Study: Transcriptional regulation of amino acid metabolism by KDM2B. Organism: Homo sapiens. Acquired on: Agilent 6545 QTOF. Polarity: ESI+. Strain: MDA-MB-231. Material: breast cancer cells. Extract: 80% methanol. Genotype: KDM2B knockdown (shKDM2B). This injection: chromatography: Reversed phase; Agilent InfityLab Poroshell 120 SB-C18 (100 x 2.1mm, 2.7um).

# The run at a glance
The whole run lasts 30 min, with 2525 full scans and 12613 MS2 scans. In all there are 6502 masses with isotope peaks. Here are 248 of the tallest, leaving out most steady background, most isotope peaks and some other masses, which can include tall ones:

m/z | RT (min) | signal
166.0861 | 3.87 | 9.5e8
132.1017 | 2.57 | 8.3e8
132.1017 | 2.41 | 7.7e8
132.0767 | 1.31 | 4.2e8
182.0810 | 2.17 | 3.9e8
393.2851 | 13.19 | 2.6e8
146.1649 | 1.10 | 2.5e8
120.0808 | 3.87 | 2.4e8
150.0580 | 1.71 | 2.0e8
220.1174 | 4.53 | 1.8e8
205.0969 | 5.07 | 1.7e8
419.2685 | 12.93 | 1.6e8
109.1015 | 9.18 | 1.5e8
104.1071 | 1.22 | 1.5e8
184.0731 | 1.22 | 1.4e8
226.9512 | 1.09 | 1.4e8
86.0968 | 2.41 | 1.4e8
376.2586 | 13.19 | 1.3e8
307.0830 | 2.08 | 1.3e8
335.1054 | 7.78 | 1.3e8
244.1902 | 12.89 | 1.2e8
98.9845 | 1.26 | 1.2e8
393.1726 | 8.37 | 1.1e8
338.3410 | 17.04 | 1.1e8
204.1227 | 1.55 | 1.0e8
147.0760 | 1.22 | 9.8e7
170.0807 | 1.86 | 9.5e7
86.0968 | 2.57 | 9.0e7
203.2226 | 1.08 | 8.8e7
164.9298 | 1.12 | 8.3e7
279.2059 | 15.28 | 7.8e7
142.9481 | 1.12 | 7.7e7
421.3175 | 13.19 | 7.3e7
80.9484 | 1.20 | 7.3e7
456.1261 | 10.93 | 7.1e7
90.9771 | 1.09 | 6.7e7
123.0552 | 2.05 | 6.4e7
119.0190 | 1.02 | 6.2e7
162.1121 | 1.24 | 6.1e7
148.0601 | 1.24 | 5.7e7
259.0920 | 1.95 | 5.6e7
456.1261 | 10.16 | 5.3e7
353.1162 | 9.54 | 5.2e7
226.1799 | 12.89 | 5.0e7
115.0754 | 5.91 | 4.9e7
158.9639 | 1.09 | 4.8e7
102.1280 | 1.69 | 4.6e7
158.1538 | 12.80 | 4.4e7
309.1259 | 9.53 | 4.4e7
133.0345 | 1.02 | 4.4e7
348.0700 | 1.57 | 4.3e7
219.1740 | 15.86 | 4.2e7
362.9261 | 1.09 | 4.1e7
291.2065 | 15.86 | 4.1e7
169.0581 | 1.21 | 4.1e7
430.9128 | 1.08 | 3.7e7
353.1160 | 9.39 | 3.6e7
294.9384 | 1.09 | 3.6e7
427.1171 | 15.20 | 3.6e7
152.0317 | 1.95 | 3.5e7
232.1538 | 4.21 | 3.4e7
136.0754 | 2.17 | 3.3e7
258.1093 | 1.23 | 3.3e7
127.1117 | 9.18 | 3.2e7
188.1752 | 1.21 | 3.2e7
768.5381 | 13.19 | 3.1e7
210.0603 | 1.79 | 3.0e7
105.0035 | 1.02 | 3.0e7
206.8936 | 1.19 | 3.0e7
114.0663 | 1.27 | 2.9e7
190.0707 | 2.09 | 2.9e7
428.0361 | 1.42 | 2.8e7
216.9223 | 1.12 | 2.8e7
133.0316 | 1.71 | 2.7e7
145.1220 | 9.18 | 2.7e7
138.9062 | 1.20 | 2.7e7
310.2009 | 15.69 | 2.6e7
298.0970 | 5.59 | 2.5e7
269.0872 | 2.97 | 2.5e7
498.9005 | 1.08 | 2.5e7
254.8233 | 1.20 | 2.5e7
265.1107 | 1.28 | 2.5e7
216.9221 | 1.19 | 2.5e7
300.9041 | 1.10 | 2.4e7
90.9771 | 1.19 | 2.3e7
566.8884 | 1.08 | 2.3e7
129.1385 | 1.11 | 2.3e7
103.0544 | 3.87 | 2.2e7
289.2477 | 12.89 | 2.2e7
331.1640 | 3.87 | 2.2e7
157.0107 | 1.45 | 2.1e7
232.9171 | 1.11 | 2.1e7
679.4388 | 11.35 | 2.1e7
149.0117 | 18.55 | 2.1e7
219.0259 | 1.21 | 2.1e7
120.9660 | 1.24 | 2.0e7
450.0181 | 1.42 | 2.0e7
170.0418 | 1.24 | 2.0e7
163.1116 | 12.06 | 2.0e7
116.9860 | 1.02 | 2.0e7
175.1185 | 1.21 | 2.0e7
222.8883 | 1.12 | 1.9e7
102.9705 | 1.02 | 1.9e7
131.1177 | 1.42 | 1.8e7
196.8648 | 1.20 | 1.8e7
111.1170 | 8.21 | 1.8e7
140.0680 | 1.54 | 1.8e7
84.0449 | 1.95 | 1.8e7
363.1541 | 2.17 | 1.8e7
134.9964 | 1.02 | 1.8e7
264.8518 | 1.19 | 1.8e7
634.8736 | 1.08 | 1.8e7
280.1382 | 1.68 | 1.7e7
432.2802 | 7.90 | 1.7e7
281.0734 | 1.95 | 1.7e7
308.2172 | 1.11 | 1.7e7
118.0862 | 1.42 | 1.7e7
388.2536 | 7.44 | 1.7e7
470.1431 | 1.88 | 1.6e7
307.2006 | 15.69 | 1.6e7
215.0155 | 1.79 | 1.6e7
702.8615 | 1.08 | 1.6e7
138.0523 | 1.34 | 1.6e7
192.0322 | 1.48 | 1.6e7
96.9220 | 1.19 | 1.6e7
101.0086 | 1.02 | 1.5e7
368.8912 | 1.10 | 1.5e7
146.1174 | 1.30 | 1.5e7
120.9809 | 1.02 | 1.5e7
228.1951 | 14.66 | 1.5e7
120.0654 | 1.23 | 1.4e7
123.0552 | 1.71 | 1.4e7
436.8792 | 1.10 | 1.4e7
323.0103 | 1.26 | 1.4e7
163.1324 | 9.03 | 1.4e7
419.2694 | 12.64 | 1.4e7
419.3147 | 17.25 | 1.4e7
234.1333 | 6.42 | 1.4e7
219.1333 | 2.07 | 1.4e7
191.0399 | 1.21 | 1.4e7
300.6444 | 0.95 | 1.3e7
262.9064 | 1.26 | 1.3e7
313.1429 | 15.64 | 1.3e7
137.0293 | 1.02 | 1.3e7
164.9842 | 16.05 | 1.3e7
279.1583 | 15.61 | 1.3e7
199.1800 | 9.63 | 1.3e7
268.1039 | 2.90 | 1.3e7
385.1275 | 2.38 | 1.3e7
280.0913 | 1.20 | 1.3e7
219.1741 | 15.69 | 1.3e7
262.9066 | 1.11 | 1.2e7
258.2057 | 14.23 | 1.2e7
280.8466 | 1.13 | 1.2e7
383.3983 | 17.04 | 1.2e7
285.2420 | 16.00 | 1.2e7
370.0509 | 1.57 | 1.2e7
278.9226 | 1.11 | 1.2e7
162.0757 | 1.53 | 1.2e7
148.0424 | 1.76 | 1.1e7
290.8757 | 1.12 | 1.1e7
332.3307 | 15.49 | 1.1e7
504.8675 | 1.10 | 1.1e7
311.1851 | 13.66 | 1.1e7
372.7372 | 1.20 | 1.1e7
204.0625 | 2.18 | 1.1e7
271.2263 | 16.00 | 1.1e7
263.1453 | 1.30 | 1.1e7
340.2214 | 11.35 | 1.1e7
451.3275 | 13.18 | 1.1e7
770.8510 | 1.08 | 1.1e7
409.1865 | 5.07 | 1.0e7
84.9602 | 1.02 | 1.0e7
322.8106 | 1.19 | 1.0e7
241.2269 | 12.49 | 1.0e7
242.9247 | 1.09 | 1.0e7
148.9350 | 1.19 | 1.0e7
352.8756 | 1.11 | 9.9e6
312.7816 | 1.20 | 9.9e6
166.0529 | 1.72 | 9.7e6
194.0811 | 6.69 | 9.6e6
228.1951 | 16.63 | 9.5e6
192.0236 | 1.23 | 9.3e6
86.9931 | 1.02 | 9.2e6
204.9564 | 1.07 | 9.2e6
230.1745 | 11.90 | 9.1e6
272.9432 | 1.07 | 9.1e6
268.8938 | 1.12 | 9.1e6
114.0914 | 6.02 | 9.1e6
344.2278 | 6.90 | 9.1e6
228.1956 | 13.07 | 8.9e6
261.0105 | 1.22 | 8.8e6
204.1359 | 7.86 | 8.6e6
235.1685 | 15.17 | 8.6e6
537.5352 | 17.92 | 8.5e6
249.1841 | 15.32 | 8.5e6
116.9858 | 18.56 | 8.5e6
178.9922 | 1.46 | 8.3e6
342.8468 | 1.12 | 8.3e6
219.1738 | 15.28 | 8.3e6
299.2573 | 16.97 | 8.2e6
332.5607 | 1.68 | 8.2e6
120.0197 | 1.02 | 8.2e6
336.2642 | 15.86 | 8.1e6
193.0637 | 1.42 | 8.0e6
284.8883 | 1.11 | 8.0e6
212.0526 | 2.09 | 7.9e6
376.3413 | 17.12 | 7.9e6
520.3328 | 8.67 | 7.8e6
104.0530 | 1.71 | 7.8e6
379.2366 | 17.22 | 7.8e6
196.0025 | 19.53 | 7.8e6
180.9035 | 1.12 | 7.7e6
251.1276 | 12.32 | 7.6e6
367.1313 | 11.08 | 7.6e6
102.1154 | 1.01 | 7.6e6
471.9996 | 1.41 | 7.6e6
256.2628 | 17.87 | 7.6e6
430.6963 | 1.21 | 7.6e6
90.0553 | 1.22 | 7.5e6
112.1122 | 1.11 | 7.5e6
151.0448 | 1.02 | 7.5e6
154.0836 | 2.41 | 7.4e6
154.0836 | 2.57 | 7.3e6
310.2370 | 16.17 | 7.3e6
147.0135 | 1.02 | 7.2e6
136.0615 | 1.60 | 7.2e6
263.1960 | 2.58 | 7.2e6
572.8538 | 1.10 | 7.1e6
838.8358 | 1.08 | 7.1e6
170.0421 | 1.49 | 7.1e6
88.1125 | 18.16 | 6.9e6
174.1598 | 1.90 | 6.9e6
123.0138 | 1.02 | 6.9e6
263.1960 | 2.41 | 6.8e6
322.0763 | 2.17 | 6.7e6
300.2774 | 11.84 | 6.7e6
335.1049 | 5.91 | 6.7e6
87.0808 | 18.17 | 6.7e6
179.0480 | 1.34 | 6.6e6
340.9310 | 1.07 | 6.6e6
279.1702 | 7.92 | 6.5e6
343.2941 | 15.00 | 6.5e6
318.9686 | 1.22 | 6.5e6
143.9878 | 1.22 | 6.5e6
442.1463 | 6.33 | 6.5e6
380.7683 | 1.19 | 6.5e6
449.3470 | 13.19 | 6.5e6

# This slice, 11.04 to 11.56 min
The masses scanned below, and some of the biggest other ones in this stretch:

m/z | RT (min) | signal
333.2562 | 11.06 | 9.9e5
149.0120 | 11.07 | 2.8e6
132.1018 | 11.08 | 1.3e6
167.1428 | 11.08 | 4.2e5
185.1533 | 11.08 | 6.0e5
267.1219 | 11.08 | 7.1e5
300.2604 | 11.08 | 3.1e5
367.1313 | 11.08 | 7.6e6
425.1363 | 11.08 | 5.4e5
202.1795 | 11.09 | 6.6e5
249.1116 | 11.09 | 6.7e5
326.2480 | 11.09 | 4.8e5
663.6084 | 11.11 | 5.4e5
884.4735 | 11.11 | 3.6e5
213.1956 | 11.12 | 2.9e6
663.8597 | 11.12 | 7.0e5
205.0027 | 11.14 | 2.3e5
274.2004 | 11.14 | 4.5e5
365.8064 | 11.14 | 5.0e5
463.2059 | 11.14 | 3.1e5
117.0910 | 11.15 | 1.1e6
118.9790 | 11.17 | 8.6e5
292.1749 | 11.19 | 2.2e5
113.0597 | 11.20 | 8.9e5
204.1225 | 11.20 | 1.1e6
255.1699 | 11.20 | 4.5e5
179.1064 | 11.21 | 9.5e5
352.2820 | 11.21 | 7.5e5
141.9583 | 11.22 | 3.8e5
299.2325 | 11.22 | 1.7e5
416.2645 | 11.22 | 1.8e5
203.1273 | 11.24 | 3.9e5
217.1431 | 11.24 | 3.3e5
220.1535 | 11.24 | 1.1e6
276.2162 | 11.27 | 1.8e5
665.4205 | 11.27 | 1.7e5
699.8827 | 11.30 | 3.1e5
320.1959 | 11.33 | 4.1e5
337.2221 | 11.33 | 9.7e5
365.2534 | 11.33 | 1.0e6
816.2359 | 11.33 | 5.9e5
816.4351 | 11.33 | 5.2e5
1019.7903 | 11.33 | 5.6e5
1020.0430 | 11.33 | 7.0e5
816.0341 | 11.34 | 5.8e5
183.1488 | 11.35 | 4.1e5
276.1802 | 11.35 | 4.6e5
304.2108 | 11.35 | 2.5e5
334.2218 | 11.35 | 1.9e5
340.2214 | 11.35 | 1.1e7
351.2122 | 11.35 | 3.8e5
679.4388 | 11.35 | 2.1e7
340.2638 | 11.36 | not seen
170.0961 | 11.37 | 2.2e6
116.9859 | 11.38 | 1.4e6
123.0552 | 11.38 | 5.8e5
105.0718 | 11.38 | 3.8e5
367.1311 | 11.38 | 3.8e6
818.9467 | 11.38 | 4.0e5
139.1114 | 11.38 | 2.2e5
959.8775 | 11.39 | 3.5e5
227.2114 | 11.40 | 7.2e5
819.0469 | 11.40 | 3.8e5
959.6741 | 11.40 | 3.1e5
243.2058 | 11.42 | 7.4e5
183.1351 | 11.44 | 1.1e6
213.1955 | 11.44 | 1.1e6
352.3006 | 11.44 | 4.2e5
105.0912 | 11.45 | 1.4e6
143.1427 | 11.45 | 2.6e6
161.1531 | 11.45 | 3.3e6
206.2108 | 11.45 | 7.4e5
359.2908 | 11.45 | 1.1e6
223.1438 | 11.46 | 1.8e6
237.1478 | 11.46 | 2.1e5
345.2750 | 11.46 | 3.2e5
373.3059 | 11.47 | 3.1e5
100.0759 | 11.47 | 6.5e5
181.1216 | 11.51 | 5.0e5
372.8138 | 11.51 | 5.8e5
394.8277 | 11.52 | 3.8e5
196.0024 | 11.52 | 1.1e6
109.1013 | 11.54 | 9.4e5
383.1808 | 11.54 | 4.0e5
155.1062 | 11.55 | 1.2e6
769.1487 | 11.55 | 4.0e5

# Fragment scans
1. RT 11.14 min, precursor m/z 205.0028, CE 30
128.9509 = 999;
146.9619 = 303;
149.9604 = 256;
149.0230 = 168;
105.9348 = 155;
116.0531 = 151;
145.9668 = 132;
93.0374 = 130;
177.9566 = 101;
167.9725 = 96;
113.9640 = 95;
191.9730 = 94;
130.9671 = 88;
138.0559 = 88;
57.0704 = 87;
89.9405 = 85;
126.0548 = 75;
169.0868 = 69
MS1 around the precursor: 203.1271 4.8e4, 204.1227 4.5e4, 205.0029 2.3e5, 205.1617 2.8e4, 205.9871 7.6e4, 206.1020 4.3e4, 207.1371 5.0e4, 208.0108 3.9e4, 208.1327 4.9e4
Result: Likely inorganic or metal-containing ion. (p = 0.80)

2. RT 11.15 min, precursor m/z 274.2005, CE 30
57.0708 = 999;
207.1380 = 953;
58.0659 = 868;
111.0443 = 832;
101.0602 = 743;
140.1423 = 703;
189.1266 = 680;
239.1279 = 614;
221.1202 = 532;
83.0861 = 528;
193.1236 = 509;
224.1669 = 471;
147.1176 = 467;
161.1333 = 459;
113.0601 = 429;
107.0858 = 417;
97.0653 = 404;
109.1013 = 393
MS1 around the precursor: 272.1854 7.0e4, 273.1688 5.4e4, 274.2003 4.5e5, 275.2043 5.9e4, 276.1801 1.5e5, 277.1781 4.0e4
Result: Ion formula probably C14H28NO4+. (p = 0.89).
Fragment ions: 57.0708 C4H9+; 58.0659 C3H8N+; 83.0861 C6H11+ (loss of C8H17NO4); 97.0653 C6H9O+ (loss of C8H19NO3); 101.0602 C5H9O2+ (loss of C9H19NO2); 107.0858 C8H11+; 109.1013 C8H13+ (loss of C6H15NO4); 111.0443 C6H7O2+; 113.0601 C6H9O2+ (loss of C8H19NO2); 147.1176 C11H15+; 161.1333 C12H17+; 193.1236 C12H17O2+; 207.1380 C13H19O2+

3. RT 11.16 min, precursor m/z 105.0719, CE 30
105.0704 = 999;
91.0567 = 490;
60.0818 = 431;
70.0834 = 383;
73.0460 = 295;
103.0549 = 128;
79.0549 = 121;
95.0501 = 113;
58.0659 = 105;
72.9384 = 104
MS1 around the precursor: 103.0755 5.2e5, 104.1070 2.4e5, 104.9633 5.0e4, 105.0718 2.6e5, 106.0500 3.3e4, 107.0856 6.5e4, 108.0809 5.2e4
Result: Losses from the precursor: CH4O to 73.0460. Low-mass fragments fit 103.0549 C8H7+, 79.0549 C6H7+.

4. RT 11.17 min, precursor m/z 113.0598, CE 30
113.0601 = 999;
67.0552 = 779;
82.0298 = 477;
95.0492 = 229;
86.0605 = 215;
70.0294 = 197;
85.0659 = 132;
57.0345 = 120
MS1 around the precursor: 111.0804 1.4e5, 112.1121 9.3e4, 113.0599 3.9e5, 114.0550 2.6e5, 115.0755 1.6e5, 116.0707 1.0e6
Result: Likely formula C6H8O2 ([M+H]+, ion C6H9O2+). (p = 0.96).
Fragment ions: 57.0345 C3H5O+ (loss of C3H4O); 67.0552 C5H7+ (loss of CH2O2); 85.0659 C5H9O+ (loss of CO); 95.0492 C6H7O+ (loss of H2O); 113.0601 precursor
Chance of each structure for C6H8O2 [M+H]+: 1,2-Cyclohexanedione, O=C1CCCCC1=O, p=20%; 3-Methyl-1,2-cyclopentanedione, CC1CCC(=O)C1=O, p=6%; 2-Cyclopentenecarboxylic acid, O=C(O)C1C=CCC1, p=4%; not listed, p=70%

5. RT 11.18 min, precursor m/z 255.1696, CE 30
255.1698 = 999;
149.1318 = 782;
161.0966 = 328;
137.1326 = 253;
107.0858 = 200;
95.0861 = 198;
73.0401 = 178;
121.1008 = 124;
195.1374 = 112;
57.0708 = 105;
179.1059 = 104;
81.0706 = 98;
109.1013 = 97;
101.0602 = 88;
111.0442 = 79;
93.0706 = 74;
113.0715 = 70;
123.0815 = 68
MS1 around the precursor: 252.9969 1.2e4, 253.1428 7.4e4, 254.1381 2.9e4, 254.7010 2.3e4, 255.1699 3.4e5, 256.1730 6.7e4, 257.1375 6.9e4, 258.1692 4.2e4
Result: Ion formula probably C13H23N2O3+. This spectrum alone may not be enough to confirm it. (p = 0.78).
Fragment ions: 57.0708 C4H9+ (loss of C9H14N2O3); 73.0401 C2H5N2O+ (loss of C11H18O2); 81.0706 C6H9+ (loss of C7H14N2O3); 93.0706 C7H9+ (loss of C6H14N2O3); 95.0861 C7H11+ (loss of C6H12N2O3); 101.0602 C5H9O2+ (loss of C8H14N2O); 107.0858 C8H11+ (loss of C5H12N2O3); 109.1013 C8H13+ (loss of C5H10N2O3); 111.0442 C6H7O2+ (loss of C7H16N2O); 113.0715 C5H9N2O+ (loss of C8H14O2); 121.1008 C9H13+ (loss of C4H10N2O3); 123.0815 C8H11O+ (loss of C5H12N2O2); 137.1326 C10H17+ (loss of C3H6N2O3); 161.0966 C11H13O+; 255.1698 precursor

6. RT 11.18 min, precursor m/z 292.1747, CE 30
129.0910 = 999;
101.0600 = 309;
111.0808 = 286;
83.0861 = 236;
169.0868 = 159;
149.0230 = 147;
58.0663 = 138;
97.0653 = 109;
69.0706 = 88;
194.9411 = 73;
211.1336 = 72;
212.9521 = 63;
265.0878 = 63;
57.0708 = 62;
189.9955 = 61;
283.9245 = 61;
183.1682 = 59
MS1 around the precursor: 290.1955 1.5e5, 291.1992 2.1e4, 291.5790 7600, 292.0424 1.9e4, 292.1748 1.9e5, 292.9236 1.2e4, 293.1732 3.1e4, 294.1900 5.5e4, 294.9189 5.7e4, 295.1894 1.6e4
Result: Ion formula probably C13H26NO6+. (p = 0.62).
Fragment ions: 57.0708 C4H9+; 69.0706 C5H9+; 83.0861 C6H11+; 97.0653 C6H9O+ (loss of C7H17NO5); 101.0600 C5H9O2+ (loss of C8H17NO4); 111.0808 C7H11O+ (loss of C6H15NO5); 129.0910 C7H13O2+ (loss of C6H13NO4); 149.0230 C8H5O3+; 211.1336 C12H19O3+

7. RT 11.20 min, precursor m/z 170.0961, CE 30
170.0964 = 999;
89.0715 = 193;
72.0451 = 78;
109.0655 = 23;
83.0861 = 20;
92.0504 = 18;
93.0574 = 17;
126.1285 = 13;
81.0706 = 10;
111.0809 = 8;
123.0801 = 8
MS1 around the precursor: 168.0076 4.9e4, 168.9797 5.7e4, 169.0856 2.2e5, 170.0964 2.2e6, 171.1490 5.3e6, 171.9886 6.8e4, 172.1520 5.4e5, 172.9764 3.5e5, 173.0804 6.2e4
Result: Ion formula C12H12N+; adduct and structure open.

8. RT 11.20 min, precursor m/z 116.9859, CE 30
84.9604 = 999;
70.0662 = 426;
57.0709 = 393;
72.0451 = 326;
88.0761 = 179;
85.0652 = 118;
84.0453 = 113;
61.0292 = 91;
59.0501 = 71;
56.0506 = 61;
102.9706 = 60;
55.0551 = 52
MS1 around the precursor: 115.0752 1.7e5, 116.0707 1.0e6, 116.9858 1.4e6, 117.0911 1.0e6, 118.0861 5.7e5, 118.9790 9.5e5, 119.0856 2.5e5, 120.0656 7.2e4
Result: Losses from the precursor: CH4O to 84.9604.

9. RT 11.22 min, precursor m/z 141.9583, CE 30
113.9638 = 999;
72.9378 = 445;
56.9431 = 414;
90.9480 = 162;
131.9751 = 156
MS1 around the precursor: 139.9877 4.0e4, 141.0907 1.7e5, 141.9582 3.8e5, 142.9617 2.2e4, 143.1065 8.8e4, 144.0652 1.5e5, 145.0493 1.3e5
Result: Likely inorganic or metal-containing ion. (p = 0.80)

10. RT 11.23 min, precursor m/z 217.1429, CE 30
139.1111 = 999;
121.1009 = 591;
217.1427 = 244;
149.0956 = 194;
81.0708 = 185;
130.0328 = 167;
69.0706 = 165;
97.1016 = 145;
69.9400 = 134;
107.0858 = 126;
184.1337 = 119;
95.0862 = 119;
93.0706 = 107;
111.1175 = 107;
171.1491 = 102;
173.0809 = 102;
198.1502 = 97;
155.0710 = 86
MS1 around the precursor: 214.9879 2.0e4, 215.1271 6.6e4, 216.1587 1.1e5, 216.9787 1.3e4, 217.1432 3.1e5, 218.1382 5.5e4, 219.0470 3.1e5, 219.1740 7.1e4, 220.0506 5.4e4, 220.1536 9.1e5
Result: [M+H]+ of C11H20O4; best candidate, uncertain: 10-Methoxy-10-oxodecanoic acid, COC(=O)CCCCCCCCC(=O)O. (p = 0.57).
Fragment ions: 69.0706 C5H9+ (loss of C6H12O4); 81.0708 C6H9+ (loss of C5H12O4); 93.0706 C7H9+; 95.0862 C7H11+ (loss of C4H10O4); 97.1016 C7H13+ (loss of C4H8O4); 107.0858 C8H11+; 111.1175 C8H15+ (loss of C3H6O4); 121.1009 C9H13+; 149.0956 C10H13O+; 155.0710 C8H11O3+; 173.0809 C8H13O4+ (loss of C3H8); 217.1427 precursor
Chance of each structure for C11H20O4 [M+H]+: 10-Methoxy-10-oxodecanoic acid, COC(=O)CCCCCCCCC(=O)O, p=57%; Undecanedioic acid, O=C(O)CCCCCCCCCC(=O)O, p=21%; not listed, p=22%

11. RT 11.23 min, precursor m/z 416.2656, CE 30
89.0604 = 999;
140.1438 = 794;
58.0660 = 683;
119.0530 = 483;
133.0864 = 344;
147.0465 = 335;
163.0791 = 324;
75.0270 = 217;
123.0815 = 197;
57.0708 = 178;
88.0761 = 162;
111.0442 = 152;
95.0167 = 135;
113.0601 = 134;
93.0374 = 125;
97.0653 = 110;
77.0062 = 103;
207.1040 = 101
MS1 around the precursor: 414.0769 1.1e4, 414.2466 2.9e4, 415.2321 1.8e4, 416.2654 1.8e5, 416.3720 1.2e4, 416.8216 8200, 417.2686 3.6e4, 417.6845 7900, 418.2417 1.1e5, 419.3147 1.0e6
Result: Low-mass fragments fit 140.1438 C9H18N+, 133.0864 C6H13O3+, 113.0601 C6H9O2+, 111.0442 C6H7O2+, 97.0653 C6H9O+, 89.0604 C4H9O2+, 88.0761 C4H10NO+. Often a marker: 133.0864 (polyethylene glycol unit), 89.0604 (polyethylene glycol unit); isomers are possible.

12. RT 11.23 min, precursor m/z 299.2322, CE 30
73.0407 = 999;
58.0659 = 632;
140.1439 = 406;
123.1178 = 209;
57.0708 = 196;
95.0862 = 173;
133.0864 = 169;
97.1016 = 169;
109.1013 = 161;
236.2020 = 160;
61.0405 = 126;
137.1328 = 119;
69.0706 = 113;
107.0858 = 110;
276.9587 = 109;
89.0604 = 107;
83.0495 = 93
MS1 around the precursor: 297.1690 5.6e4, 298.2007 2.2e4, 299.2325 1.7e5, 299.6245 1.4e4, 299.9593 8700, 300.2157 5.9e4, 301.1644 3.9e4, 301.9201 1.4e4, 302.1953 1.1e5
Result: Ion formula probably C16H31N2O3+. (p = 0.68).
Fragment ions: 57.0708 C4H9+; 58.0659 C3H8N+; 69.0706 C5H9+; 73.0407 C2H5N2O+; 83.0495 C5H7O+; 95.0862 C7H11+; 97.1016 C7H13+; 107.0858 C8H11+ (loss of C8H20N2O3); 109.1013 C8H13+ (loss of C8H18N2O3); 123.1178 C9H15+ (loss of C7H16N2O3); 137.1328 C10H17+ (loss of C6H14N2O3); 140.1439 C9H18N+ (loss of C7H13NO3); 236.2020 C15H26NO+ (loss of CH5NO2)

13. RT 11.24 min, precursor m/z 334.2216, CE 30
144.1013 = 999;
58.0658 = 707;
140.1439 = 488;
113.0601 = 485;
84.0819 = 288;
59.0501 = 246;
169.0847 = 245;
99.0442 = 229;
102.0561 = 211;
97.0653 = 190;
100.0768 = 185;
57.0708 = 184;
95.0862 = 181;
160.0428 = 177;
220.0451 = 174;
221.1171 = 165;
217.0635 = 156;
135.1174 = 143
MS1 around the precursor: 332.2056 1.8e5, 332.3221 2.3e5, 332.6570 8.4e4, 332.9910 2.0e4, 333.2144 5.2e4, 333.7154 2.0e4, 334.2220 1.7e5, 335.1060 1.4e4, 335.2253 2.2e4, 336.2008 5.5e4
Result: Ion formula probably C16H32NO6+. A better scan would help confirm this. (p = 0.84).
Fragment ions: 57.0708 C4H9+; 58.0658 C3H8N+; 59.0501 C3H7O+; 84.0819 C5H10N+; 95.0862 C7H11+; 97.0653 C6H9O+; 99.0442 C5H7O2+; 100.0768 C5H10NO+; 102.0561 C4H8NO2+; 113.0601 C6H9O2+; 135.1174 C10H15+; 140.1439 C9H18N+ (loss of C7H14O6); 221.1171 C13H17O3+

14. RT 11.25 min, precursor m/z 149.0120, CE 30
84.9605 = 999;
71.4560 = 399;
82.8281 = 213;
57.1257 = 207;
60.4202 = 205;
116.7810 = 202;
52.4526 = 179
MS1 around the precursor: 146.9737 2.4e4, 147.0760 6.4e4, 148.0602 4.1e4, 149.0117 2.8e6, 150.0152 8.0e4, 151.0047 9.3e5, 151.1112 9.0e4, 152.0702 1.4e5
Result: Likely inorganic or metal-containing ion. A better scan would help confirm this. (p = 0.78)

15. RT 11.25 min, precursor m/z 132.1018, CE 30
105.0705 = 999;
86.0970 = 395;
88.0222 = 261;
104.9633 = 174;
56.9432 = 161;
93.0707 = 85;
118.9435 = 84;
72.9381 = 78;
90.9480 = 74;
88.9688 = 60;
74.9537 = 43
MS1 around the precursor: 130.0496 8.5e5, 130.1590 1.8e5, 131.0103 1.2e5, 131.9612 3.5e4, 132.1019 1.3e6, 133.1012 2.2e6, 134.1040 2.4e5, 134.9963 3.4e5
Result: Ion formula C6H14NO2+; adduct and structure open. Much of the strong signal is not assigned to this ion.

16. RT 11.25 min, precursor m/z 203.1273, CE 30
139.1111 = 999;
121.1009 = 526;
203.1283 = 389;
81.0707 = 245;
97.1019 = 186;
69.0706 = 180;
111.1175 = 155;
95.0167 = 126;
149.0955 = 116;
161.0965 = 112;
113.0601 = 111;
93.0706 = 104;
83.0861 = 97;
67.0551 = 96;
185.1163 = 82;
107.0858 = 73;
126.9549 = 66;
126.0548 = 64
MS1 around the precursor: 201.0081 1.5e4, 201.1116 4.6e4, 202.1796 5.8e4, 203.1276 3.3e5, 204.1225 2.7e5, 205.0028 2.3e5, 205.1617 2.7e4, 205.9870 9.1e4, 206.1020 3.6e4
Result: Likely formula C10H18O4 ([M+H]+, ion C10H19O4+). (p = 0.96).
Fragment ions: 67.0551 C5H7+ (loss of C5H12O4); 69.0706 C5H9+ (loss of C5H10O4); 81.0707 C6H9+ (loss of C4H10O4); 83.0861 C6H11+ (loss of C4H8O4); 93.0706 C7H9+; 97.1019 C7H13+ (loss of C3H6O4); 107.0858 C8H11+; 111.1175 C8H15+ (loss of C2H4O4); 113.0601 C6H9O2+ (loss of C4H10O2); 121.1009 C9H13+; 203.1283 precursor
Chance of each structure for C10H18O4 [M+H]+: Sebacic acid, O=C(O)CCCCCCCCC(=O)O, p=11%; not listed, p=89%

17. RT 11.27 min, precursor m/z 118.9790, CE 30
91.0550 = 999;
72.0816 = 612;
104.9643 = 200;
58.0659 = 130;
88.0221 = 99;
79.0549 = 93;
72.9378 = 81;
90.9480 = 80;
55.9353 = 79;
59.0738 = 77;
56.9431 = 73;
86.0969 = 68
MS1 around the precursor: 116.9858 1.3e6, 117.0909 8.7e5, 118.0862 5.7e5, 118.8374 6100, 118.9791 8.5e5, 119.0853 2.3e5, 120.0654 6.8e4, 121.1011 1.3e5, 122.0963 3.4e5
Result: Likely inorganic or metal-containing ion. A better scan would help confirm this. (p = 0.78)

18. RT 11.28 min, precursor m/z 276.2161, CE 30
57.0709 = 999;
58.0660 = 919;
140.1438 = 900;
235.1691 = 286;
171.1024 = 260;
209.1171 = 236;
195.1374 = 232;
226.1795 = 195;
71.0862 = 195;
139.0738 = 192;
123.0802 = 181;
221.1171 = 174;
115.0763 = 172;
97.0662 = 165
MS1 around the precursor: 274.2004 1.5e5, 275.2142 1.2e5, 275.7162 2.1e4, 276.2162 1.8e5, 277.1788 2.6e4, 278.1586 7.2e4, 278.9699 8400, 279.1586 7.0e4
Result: Ion formula probably C14H30NO4+. (p = 0.84).
Fragment ions: 57.0709 C4H9+; 58.0660 C3H8N+; 71.0862 C5H11+; 115.0763 C6H11O2+ (loss of C8H19NO2); 123.0802 C8H11O+; 140.1438 C9H18N+ (loss of C5H12O4)

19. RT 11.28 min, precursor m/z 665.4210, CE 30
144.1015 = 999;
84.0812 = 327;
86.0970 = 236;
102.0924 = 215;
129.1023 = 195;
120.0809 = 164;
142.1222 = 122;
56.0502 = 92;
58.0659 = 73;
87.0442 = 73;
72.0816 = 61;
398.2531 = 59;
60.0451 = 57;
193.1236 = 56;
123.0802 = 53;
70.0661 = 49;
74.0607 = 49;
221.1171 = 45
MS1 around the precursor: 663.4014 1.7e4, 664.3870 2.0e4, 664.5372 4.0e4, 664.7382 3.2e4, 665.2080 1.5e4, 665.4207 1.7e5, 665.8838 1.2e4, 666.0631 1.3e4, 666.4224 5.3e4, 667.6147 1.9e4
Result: Low-mass fragments fit 129.1023 C6H13N2O+, 120.0809 C8H10N+, 87.0442 C4H7O2+, 86.0970 C5H12N+, 84.0812 C5H10N+, 60.0451 C2H6NO+, 56.0502 C3H6N+. Often a marker: 120.0809 (phenylalanine immonium), 86.0970 (leucine or isoleucine immonium), 84.0812 (lysine or pipecolate immonium); isomers are possible.

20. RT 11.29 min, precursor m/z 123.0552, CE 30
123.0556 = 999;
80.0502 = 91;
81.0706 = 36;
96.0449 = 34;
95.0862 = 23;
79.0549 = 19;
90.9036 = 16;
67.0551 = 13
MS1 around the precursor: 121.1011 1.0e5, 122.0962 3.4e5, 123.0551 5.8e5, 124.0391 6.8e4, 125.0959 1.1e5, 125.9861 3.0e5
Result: Likely Nicotinamide, NC(=O)c1cccnc1 (C6H6N2O, [M+H]+). (p = 0.88). Likely class: Pyridines and derivatives.
Fragment ions: 67.0551 C5H7+ (loss of CN2O); 80.0502 C5H6N+ (loss of HNCO); 96.0449 C5H6NO+ (loss of HCN); 123.0556 precursor
Chance of each structure for C6H6N2O [M+H]+: Nicotinamide, NC(=O)c1cccnc1, p=88%; Isonicotinamide, NC(=O)c1ccncc1, p=6%; not listed, p=6%

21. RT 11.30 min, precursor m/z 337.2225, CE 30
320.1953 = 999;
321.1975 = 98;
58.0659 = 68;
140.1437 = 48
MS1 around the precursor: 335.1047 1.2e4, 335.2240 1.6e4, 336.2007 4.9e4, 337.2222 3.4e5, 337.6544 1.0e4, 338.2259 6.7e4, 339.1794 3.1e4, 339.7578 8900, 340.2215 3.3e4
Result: Ion formula probably C17H29N4O3+. This ion alone may not settle the call.

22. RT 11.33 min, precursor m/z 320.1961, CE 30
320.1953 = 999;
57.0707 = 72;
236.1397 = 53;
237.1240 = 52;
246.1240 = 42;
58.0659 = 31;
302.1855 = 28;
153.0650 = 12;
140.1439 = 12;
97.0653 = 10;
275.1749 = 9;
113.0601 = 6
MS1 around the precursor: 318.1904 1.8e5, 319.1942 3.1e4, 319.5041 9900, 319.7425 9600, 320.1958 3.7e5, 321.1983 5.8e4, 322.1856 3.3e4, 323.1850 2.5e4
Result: Low-mass fragments fit 140.1439 C9H18N+, 113.0601 C6H9O2+, 97.0653 C6H9O+.

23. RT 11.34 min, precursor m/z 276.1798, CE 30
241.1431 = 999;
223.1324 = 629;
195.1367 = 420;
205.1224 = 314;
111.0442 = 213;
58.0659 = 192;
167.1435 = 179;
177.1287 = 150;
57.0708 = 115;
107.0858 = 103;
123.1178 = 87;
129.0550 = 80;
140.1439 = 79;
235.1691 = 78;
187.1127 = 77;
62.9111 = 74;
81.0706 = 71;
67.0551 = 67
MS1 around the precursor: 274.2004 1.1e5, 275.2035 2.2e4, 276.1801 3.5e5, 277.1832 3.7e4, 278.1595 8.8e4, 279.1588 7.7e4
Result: Likely formula C13H22O5 ([M+NH4]+, ion C13H26NO5+).

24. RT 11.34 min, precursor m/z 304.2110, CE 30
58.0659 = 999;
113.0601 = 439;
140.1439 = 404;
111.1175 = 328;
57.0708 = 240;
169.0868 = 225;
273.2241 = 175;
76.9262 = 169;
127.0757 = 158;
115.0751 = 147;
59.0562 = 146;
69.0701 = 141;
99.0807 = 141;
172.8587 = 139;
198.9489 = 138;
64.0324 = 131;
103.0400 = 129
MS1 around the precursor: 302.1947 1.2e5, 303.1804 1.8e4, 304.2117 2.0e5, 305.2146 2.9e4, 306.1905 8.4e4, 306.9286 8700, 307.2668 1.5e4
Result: Ion formula probably C15H30NO5+. (p = 0.58).
Fragment ions: 57.0708 C4H9+; 58.0659 C3H8N+; 69.0701 C5H9+; 99.0807 C6H11O+; 103.0400 C4H7O3+; 111.1175 C8H15+ (loss of C7H15NO5); 113.0601 C6H9O2+ (loss of C9H21NO3); 115.0751 C6H11O2+ (loss of C9H19NO3); 127.0757 C7H11O2+ (loss of C8H19NO3); 140.1439 C9H18N+ (loss of C6H12O5)

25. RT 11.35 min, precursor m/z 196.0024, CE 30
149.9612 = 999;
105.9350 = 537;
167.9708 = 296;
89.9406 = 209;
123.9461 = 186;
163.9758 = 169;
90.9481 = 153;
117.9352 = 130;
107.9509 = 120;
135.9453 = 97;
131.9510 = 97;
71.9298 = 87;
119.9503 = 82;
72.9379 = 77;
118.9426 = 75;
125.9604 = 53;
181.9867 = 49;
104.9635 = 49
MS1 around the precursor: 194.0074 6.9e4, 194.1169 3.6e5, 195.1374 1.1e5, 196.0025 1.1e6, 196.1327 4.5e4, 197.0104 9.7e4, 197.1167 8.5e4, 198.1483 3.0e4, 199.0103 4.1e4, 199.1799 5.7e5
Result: Likely inorganic or metal-containing ion. (p = 0.80)

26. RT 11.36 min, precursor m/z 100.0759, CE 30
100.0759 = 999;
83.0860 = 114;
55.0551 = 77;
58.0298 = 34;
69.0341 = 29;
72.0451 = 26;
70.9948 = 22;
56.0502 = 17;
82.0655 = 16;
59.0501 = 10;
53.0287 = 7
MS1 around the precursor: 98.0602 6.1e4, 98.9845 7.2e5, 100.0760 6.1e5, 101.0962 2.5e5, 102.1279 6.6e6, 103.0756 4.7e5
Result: Ion formula probably C5H10NO+. (p = 0.85).
Fragment ions: 55.0551 C4H7+ (loss of CH3NO); 56.0502 C3H6N+ (loss of C2H4O); 58.0298 C2H4NO+ (loss of C3H6); 59.0501 C3H7O+ (loss of C2H3N); 69.0341 C4H5O+ (loss of CH5N); 72.0451 C3H6NO+ (loss of C2H4); 82.0655 C5H8N+ (loss of H2O); 100.0759 precursor

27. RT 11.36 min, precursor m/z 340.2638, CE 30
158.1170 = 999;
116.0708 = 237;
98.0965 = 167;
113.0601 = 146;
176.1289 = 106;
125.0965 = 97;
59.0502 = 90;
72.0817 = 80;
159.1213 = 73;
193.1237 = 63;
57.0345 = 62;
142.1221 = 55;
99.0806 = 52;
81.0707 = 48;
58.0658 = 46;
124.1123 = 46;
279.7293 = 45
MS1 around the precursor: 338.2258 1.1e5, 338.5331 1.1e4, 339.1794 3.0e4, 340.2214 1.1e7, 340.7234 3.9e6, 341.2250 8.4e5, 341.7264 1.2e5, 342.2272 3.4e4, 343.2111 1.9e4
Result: Low-mass fragments fit 125.0965 C8H13O+, 116.0708 C5H10NO2+, 113.0601 C6H9O2+, 99.0806 C6H11O+, 98.0965 C6H12N+.

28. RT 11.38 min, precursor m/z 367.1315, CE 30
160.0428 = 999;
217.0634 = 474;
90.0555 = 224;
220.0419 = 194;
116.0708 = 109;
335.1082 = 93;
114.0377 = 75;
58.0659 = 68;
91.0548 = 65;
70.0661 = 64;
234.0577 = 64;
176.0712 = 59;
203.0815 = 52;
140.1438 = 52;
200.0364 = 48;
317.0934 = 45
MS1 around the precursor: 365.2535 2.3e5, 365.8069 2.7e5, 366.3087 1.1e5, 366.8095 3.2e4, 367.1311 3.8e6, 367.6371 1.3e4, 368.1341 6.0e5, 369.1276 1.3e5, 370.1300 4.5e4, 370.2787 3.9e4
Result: Likely COC(=O)C(NC(=O)Cc1ccccc1)C1NC(C(=O)O)C(C)(C)S1 (C17H22N2O5S, [M+H]+). (p = 0.72). Likely class: Carboxylic acids and derivatives.
Fragment ions: 58.0659 C3H8N+; 70.0661 C4H8N+; 90.0555 C3H8NO2+; 91.0548 C7H7+ benzyl/tropylium; 114.0377 C5H8NS+; 116.0708 C5H10NO2+; 140.1438 C9H18N+; 160.0428 C6H10NO2S+ from *C1NC(C(=O)O)C(C)(C)S1; 176.0712 C10H10NO2+ (loss of C7H13NO3S); 203.0815 C11H11N2O2+ (loss of C6H12O3S)
Chance of each structure for C17H22N2O5S [M+H]+: COC(=O)C(NC(=O)Cc1ccccc1)C1NC(C(=O)O)C(C)(C)S1, p=72%; not listed, p=28%

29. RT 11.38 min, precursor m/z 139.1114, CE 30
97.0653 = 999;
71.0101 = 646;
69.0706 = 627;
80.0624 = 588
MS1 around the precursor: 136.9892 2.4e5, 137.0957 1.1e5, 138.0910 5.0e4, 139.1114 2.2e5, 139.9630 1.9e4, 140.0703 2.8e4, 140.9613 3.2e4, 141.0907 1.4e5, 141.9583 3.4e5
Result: Ion formula C9H15O+; adduct and structure open. (p = 1.00).
Fragment ions: 69.0706 C5H9+ (loss of C4H6O); 97.0653 C6H9O+ (loss of C3H6)

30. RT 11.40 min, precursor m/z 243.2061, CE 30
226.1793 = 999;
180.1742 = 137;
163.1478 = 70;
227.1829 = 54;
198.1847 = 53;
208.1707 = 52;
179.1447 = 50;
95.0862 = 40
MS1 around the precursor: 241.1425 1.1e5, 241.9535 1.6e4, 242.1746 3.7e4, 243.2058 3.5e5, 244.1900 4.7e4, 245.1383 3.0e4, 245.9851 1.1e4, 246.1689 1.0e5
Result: Ion formula probably C13H27N2O2+. This spectrum alone may not be enough to confirm it.

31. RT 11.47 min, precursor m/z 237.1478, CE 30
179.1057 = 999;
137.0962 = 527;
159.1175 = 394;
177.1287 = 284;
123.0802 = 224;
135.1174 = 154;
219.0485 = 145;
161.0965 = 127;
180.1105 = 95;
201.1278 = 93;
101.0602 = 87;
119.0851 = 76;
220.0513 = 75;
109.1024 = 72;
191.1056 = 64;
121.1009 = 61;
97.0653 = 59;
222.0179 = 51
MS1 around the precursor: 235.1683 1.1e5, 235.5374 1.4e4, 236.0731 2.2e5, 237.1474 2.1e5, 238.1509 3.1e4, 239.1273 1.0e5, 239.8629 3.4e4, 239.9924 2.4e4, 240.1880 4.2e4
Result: Likely formula C14H20O3 ([M+H]+, ion C14H21O3+). (p = 0.79).
Fragment ions: 97.0653 C6H9O+ (loss of C8H12O2); 101.0602 C5H9O2+ (loss of C9H12O); 109.1024 C8H13+ (loss of C6H8O3); 119.0851 C9H11+ (loss of C5H10O3); 121.1009 C9H13+ (loss of C5H8O3); 123.0802 C8H11O+ (loss of C6H10O2); 135.1174 C10H15+ (loss of C4H6O3); 137.0962 C9H13O+ (loss of C5H8O2); 159.1175 C12H15+ (loss of C2H6O3); 161.0965 C11H13O+ (loss of C3H8O2); 177.1287 C12H17O+ (loss of C2H4O2); 201.1278 C14H17O+ (loss of 2 H2O)
Chance of each structure for C14H20O3 [M+H]+: CC(=O)C=C(C)C12OOC(C=C1C)CC2(C)C, p=47%; CC(=O)C=C(C)C12OC1(C)C1OC1CC2(C)C, p=12%; 4-[5-(4-oxopentan-2-yl)furan-2-yl]pentan-2-one, CC(=O)CC(C)c1ccc(C(C)CC(C)=O)o1, p=10%; not listed, p=31%

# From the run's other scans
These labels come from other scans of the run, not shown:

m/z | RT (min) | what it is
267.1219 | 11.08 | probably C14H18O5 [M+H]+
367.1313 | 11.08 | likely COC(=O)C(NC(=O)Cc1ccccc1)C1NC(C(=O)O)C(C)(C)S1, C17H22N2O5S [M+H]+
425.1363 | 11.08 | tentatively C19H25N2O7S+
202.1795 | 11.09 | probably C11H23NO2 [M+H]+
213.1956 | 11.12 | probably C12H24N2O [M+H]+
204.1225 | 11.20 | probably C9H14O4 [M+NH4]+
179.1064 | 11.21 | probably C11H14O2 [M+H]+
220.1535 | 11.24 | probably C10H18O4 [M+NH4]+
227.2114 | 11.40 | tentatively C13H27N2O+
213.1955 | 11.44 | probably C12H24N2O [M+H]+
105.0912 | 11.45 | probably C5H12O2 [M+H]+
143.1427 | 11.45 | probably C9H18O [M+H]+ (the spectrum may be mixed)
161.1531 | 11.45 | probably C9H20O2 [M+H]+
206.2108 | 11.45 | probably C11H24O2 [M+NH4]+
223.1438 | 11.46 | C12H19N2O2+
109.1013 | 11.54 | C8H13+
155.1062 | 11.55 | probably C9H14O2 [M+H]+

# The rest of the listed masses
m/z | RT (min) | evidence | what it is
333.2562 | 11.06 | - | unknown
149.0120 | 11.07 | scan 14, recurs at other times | probably an inorganic or metal-containing ion (perhaps background, or a peak's tail)
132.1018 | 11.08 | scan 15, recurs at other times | probably C6H14NO2+ (the spectrum may be mixed) (perhaps background, or a peak's tail)
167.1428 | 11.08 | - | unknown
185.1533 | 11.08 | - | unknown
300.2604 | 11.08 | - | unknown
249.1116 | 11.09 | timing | probably [M+H-H2O]+ of the molecule that gives 267.1219 (C14H18O5)
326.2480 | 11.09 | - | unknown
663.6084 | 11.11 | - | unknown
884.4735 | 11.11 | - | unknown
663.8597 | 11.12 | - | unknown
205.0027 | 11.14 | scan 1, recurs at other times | probably an inorganic or metal-containing ion (perhaps background, or a peak's tail)
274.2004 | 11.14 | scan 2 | tentatively C14H28NO4+
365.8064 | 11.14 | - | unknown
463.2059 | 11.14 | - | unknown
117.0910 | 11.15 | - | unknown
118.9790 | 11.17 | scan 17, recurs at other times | probably an inorganic or metal-containing ion (perhaps background, or a peak's tail)
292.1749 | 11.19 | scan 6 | tentatively C13H26NO6+
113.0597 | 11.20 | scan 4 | probably C6H8O2 [M+H]+
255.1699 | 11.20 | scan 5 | tentatively C13H23N2O3+
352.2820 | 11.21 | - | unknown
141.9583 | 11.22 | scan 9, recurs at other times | probably an inorganic or metal-containing ion (perhaps background, or a peak's tail)
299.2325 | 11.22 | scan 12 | tentatively C16H31N2O3+
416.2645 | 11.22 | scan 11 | unknown
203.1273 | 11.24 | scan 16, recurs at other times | probably C10H18O4 [M+H]+ (perhaps background, or a peak's tail)
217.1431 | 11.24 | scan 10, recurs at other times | tentatively 10-Methoxy-10-oxodecanoic acid, C11H20O4 [M+H]+, usually a lab contaminant (perhaps background, or a peak's tail)
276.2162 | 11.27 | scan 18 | tentatively C14H30NO4+
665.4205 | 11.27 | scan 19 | unknown
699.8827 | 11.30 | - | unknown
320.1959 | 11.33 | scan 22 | unknown
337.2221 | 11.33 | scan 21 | tentatively C17H29N4O3+
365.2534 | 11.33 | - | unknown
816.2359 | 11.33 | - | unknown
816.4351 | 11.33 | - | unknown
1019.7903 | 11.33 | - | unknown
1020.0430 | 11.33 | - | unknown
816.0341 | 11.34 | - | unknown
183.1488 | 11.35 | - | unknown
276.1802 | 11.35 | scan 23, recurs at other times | probably C13H22O5 [M+NH4]+ (perhaps background, or a peak's tail)
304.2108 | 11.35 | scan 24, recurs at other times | tentatively C15H30NO5+ (perhaps background, or a peak's tail)
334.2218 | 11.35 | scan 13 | tentatively C16H32NO6+
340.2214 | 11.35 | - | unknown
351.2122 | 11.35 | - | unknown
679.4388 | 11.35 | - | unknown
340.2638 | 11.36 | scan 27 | unknown
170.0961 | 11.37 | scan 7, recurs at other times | probably C12H12N+ (perhaps background, or a peak's tail)
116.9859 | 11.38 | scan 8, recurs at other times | unknown (perhaps background, or a peak's tail)
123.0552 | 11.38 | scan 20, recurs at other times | likely Nicotinamide, C6H6N2O [M+H]+ (perhaps background, or a peak's tail)
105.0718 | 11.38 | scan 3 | unknown
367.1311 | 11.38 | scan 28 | likely COC(=O)C(NC(=O)Cc1ccccc1)C1NC(C(=O)O)C(C)(C)S1, C17H22N2O5S [M+H]+
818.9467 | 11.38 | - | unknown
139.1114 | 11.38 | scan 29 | C9H15O+
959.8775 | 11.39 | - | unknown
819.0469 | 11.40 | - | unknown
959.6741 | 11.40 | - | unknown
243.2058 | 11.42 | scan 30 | tentatively C13H27N2O2+
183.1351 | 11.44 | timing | probably [M+Na]+ of the molecule that gives 161.1531 (C9H20O2)
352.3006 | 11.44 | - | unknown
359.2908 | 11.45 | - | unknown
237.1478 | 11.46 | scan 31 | probably C14H20O3 [M+H]+
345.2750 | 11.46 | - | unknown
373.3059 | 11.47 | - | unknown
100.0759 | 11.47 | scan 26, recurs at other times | tentatively C5H10NO+ (perhaps background, or a peak's tail)
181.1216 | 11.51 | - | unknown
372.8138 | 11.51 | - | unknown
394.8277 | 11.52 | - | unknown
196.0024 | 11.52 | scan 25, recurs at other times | probably an inorganic or metal-containing ion (perhaps background, or a peak's tail)
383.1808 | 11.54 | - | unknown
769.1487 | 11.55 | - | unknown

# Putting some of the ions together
- At 11.08 min, 2 masses probably come from one molecule, C14H18O5: 267.1219 [M+H]+ and 249.1116 [M+H-H2O]+.
- At 11.45 min, 2 masses probably come from one molecule, C9H20O2: 161.1531 [M+H]+ and 183.1351 [M+Na]+.